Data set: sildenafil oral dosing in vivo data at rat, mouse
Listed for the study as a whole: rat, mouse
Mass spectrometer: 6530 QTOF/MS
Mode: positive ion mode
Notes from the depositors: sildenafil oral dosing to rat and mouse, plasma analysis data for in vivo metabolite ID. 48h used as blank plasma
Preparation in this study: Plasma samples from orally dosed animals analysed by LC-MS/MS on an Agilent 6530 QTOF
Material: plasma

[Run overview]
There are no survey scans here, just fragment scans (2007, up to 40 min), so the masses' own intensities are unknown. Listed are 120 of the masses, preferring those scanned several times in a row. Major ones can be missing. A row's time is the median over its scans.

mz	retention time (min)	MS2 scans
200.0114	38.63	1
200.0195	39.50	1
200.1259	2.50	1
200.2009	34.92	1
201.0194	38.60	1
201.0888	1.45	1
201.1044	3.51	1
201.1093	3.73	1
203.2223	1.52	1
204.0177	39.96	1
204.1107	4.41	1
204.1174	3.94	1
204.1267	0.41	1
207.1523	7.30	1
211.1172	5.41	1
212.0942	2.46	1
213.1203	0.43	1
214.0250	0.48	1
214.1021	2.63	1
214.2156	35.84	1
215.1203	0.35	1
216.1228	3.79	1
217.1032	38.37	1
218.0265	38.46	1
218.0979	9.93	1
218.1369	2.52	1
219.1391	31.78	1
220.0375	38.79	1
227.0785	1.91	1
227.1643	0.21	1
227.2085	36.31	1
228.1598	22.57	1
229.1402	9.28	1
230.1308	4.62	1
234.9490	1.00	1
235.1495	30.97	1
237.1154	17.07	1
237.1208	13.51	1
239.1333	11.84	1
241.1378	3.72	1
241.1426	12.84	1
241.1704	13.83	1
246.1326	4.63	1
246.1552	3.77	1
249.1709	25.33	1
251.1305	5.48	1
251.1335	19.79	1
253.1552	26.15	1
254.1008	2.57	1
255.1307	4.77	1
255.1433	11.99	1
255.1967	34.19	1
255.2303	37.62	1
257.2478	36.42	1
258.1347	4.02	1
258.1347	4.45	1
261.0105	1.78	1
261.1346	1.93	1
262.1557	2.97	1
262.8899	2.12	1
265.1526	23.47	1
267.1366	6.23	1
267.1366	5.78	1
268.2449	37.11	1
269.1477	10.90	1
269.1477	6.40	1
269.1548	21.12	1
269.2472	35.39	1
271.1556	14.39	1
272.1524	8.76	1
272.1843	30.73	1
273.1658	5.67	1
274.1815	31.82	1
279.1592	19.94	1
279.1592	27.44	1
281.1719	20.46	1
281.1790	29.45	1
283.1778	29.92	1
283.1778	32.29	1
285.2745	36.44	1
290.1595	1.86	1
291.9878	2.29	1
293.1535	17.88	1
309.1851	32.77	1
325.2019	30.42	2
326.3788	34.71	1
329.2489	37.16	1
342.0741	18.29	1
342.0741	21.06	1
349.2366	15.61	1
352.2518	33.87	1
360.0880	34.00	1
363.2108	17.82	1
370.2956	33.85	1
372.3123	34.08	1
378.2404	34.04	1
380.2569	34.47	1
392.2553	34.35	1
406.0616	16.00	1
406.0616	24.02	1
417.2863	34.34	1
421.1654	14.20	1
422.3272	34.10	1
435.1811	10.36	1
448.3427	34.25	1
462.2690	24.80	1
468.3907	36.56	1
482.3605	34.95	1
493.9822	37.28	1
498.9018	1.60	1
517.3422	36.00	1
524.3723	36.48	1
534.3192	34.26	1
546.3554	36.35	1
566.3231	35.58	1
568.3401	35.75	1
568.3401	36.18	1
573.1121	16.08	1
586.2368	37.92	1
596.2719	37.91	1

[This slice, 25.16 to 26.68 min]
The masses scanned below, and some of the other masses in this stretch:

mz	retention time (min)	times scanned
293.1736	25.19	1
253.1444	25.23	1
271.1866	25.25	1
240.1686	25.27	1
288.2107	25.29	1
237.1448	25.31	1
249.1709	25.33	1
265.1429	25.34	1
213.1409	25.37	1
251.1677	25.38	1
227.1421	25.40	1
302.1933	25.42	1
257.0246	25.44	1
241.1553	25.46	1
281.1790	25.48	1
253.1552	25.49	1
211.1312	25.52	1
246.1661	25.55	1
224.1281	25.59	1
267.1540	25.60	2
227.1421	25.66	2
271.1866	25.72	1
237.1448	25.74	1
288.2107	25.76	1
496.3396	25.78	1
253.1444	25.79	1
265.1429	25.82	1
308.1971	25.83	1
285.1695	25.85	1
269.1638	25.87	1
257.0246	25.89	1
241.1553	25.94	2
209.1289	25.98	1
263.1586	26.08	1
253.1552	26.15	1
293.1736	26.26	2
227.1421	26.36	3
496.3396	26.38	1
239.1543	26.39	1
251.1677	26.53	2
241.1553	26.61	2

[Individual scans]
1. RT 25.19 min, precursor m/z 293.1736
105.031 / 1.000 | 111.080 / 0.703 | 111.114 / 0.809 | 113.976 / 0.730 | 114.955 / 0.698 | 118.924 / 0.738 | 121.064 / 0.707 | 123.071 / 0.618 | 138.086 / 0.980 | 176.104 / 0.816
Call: No annotation.

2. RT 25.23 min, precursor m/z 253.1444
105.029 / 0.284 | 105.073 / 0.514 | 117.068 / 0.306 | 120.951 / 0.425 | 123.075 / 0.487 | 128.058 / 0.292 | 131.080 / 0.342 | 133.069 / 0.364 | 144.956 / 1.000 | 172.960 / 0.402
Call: No annotation.

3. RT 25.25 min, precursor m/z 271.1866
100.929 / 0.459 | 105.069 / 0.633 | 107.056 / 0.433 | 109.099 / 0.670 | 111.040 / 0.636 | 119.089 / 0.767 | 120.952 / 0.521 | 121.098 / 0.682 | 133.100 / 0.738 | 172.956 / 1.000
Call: Unknown.

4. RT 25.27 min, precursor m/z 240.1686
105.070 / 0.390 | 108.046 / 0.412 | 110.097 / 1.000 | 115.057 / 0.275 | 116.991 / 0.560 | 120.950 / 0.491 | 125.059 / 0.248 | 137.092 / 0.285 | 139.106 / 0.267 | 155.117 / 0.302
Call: Unknown.

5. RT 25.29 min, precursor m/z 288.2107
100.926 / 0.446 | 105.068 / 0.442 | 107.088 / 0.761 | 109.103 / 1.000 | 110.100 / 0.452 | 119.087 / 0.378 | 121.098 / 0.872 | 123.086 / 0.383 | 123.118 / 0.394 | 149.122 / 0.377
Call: Small ions: 123.118 C9H15+.

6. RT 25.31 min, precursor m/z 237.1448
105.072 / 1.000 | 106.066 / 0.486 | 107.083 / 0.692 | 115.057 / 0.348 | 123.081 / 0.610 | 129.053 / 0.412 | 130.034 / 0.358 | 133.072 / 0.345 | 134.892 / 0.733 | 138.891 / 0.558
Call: Unknown.

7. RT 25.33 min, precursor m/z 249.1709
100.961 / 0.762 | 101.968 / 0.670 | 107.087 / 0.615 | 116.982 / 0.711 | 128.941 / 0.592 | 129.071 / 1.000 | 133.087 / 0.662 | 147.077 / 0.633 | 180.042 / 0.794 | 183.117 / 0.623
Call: Small ions: 133.087 C6H13O3+. Possible markers: 133.087 (polyethylene glycol unit).

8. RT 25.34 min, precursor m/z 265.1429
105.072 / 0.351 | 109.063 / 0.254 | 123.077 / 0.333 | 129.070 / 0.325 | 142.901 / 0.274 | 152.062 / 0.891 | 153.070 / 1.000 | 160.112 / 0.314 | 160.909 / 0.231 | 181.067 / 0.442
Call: Fragments: 153.070 C12H9+, 129.070 C10H9+. Ion C15H21O4+, likely [M+H]+ of C15H20O4; structure open. Much of the strong signal is not assigned to this ion.

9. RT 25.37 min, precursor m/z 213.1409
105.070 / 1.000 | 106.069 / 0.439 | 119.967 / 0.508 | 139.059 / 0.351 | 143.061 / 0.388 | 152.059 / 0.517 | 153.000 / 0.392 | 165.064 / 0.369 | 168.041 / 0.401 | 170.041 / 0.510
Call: Small ions: 143.061 C9H7N2+.

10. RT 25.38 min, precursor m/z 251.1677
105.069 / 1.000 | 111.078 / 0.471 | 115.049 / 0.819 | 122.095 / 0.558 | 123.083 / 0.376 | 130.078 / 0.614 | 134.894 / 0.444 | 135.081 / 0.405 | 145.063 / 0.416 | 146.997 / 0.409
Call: Unassigned.

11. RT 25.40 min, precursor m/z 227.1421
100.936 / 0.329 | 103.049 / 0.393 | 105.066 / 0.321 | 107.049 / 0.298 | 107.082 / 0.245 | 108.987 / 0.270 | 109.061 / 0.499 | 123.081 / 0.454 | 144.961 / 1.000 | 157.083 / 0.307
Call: Unassigned.

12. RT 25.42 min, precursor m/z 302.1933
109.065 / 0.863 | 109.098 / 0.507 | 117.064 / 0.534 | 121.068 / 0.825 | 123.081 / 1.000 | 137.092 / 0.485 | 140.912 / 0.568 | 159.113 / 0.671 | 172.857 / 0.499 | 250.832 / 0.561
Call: No confident match or formula.

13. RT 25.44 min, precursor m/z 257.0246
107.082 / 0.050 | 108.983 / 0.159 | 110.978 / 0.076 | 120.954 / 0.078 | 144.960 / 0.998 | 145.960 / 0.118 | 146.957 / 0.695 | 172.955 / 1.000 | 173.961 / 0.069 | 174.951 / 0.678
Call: Likely inorganic or metal-containing ion.

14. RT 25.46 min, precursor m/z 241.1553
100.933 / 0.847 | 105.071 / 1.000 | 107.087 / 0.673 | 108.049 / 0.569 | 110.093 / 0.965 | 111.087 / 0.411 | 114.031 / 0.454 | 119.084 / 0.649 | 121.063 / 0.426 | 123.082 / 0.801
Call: Tentative composition C12H21N2O3+. This scan alone may not settle the call. Much of the strong signal is not assigned to this ion.

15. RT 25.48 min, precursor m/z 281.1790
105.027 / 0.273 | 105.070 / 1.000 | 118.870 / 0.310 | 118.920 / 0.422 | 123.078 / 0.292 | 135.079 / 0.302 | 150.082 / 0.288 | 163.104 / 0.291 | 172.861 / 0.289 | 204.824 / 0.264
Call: Small ions: 105.070 C8H9+.

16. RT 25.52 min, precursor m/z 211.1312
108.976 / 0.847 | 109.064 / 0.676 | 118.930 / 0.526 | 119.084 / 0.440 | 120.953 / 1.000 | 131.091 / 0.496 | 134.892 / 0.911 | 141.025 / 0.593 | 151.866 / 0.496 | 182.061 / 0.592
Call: Unknown.

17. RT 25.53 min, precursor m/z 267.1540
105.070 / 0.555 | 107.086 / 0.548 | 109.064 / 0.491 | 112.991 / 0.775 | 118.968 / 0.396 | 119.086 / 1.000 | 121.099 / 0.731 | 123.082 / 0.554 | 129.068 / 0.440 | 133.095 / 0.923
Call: Small ions: 119.086 C9H11+, 107.086 C8H11+, 105.070 C8H9+.

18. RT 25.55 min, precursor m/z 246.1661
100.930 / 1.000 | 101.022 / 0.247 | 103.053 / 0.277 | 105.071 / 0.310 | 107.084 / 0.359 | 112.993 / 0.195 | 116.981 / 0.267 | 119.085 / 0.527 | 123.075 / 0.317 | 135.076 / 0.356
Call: No confident match or formula.

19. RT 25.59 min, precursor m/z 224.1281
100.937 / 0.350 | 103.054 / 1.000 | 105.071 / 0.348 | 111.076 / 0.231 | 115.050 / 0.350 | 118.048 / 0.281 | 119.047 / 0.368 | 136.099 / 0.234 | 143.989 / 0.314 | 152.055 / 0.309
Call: Composition C12H18NO3+; not identified further. Much of the strong signal is not assigned to this ion.

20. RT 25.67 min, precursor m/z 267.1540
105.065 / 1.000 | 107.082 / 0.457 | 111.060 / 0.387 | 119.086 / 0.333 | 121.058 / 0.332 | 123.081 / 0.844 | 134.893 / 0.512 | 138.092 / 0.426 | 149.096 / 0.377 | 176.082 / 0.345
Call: Small ions: 138.092 C8H12NO+, 119.086 C9H11+, 107.082 C3H11N2O2+.

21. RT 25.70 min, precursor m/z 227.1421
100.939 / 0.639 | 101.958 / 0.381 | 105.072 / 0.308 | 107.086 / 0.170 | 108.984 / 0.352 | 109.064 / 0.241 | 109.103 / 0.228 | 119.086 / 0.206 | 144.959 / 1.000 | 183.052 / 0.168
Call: Small ions: 119.086 C9H11+, 107.086 C8H11+.

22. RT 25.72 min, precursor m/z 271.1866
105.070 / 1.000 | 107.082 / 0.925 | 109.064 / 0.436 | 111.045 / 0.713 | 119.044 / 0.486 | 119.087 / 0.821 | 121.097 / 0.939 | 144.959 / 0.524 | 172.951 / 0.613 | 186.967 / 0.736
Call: Small ions: 121.097 C4H13N2O2+.

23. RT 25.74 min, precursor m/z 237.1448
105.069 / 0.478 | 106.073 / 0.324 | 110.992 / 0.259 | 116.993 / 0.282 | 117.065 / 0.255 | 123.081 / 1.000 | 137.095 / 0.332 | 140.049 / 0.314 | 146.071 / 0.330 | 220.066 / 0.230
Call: Unknown.

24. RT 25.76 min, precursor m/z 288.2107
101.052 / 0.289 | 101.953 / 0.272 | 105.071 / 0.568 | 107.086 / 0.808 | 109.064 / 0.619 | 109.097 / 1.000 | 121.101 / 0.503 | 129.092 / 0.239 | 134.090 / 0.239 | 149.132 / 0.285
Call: Unknown.

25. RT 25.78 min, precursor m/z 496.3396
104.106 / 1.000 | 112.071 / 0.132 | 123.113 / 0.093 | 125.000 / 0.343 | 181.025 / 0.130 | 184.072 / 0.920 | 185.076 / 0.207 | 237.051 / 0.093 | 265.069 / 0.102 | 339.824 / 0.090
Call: Level 3: LPC 16:0 | C24H50NO7P | [M+H]+.

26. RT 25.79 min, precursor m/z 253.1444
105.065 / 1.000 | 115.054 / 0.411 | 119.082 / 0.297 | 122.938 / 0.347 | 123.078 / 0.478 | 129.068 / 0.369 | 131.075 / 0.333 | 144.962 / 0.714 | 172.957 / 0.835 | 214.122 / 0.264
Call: Unknown.

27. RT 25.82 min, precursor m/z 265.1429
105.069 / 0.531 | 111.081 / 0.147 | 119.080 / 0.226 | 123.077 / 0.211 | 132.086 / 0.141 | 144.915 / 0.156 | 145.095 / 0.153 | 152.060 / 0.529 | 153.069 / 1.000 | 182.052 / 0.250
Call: Fragments: 111.081 C7H11O+, 105.069 C8H9+. Ion C15H21O4+, likely [M+H]+ of C15H20O4; structure open. Much of the strong signal is not assigned to this ion.

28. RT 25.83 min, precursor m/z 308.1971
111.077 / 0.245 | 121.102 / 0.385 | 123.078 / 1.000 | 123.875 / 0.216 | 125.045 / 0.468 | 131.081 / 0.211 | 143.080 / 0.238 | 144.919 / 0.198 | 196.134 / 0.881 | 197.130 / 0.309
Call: Small ions: 121.102 C9H13+.

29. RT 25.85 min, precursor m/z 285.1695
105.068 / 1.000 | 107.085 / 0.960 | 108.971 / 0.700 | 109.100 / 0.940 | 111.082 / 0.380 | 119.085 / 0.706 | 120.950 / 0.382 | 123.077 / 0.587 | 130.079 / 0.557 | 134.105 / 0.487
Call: Tentative composition C15H25O5+. Much of the strong signal is not assigned to this ion.

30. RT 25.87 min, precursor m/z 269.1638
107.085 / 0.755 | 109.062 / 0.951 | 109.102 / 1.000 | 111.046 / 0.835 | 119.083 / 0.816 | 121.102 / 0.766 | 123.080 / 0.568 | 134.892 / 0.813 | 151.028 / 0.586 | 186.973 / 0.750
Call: Small ions: 121.102 C9H13+, 109.102 C8H13+.

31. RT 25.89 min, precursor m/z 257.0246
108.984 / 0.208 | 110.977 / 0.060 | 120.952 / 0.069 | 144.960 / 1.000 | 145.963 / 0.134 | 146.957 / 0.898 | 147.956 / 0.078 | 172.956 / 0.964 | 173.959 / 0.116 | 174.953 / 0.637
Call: Likely inorganic or metal-containing ion.

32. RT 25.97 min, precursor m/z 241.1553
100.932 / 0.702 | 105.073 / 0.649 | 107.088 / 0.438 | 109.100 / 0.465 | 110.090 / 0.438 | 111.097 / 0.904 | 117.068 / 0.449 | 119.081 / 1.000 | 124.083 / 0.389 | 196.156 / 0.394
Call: Tentative composition C12H21N2O3+. This scan alone may not settle the call. Much of the strong signal is not assigned to this ion.

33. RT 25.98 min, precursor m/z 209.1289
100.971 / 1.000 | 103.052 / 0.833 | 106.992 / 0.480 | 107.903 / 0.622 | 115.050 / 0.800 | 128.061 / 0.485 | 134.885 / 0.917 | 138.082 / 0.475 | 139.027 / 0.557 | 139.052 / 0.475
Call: Tentative composition C11H17N2O2+. This scan alone may not settle the call. Much of the strong signal is not assigned to this ion.

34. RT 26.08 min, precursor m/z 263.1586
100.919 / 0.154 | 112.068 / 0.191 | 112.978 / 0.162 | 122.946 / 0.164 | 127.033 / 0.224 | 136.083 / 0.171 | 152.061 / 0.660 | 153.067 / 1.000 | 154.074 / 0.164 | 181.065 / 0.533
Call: No annotation.

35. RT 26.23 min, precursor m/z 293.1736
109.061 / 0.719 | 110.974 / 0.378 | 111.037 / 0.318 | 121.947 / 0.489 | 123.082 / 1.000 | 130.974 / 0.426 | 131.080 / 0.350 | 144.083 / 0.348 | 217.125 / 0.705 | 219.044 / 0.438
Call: Tentative composition C17H25O4+. This scan alone may not settle the call. Much of the strong signal is not assigned to this ion.

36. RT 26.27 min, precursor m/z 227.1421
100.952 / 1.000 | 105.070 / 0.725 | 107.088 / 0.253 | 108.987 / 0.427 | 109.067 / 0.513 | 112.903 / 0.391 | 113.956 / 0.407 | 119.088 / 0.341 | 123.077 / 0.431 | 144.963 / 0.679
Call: Small ions: 105.070 C8H9+.

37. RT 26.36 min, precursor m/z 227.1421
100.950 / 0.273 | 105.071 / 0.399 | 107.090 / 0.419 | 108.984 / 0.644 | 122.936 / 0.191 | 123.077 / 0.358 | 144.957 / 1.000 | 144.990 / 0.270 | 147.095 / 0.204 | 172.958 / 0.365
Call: No confident match or formula.

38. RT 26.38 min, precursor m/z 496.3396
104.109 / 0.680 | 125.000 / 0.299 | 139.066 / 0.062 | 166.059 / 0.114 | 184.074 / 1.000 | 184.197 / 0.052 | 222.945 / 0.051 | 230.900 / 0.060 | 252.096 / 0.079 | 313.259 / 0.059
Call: Assigned product ions: 184.074 C5H15NO4P+, 125.000 C2H6O4P+. Composition C24H51NO7P+; not identified further. Likely class: Glycerophospholipids.

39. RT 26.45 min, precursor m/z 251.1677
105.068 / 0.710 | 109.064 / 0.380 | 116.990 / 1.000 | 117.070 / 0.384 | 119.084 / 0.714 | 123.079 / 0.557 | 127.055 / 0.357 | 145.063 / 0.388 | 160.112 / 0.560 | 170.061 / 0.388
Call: No annotation.

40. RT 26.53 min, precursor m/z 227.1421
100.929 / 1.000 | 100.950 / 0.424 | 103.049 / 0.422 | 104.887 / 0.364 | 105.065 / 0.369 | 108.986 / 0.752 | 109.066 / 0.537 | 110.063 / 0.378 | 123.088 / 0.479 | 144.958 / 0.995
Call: No annotation.

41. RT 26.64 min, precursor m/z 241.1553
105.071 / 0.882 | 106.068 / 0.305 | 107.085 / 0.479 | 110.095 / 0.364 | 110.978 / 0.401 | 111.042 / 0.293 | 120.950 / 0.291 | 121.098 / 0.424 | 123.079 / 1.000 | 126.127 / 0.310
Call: Tentative composition C12H21N2O3+. This scan alone may not settle the call. Much of the strong signal is not assigned to this ion.

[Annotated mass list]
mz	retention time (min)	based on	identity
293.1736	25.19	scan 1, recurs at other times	no label (perhaps background, or a peak's tail)
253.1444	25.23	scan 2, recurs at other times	no label (perhaps background, or a peak's tail)
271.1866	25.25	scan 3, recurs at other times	no label (perhaps background, or a peak's tail)
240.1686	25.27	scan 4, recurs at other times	no label (perhaps background, or a peak's tail)
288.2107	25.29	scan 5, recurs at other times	no label (perhaps background, or a peak's tail)
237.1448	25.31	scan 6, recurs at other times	no label (perhaps background, or a peak's tail)
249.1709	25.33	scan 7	no label
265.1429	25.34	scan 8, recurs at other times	probably C15H20O4 [M+H]+ (the spectrum may be mixed) (perhaps background, or a peak's tail)
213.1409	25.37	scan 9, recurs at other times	no label (perhaps background, or a peak's tail)
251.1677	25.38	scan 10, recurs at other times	no label (perhaps background, or a peak's tail)
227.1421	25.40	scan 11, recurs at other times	no label (perhaps background, or a peak's tail)
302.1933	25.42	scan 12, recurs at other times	no label (perhaps background, or a peak's tail)
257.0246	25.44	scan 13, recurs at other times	probably an inorganic or metal-containing ion (perhaps background, or a peak's tail)
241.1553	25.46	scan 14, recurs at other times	tentatively C12H21N2O3+ (the spectrum may be mixed) (perhaps background, or a peak's tail)
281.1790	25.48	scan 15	no label
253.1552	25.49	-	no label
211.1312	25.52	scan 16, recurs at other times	no label (perhaps background, or a peak's tail)
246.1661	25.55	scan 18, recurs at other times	no label (perhaps background, or a peak's tail)
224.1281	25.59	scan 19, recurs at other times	probably C12H18NO3+ (the spectrum may be mixed) (perhaps background, or a peak's tail)
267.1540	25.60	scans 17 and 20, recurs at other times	no label (perhaps background, or a peak's tail)
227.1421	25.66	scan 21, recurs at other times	no label (perhaps background, or a peak's tail)
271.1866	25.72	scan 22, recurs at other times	no label (perhaps background, or a peak's tail)
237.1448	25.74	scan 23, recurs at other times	no label (perhaps background, or a peak's tail)
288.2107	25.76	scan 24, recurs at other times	no label (perhaps background, or a peak's tail)
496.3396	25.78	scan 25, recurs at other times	LPC 16:0, C24H50NO7P [M+H]+ (perhaps background, or a peak's tail)
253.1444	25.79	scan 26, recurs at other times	no label (perhaps background, or a peak's tail)
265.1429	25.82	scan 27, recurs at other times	probably C15H20O4 [M+H]+ (the spectrum may be mixed) (perhaps background, or a peak's tail)
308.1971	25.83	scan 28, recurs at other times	no label (perhaps background, or a peak's tail)
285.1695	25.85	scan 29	tentatively C15H25O5+ (the spectrum may be mixed)
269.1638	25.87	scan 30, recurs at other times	no label (perhaps background, or a peak's tail)
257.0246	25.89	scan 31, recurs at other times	probably an inorganic or metal-containing ion (perhaps background, or a peak's tail)
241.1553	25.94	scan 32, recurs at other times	tentatively C12H21N2O3+ (the spectrum may be mixed) (perhaps background, or a peak's tail)
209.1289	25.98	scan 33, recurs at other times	tentatively C11H17N2O2+ (the spectrum may be mixed) (perhaps background, or a peak's tail)
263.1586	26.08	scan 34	no label
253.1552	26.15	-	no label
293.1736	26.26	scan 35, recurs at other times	tentatively C17H25O4+ (the spectrum may be mixed) (perhaps background, or a peak's tail)
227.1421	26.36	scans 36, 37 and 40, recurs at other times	no label (perhaps background, or a peak's tail)
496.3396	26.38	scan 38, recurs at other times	C24H51NO7P+ (perhaps background, or a peak's tail)
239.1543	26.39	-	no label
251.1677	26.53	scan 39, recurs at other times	no label (perhaps background, or a peak's tail)
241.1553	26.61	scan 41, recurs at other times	tentatively C12H21N2O3+ (the spectrum may be mixed) (perhaps background, or a peak's tail)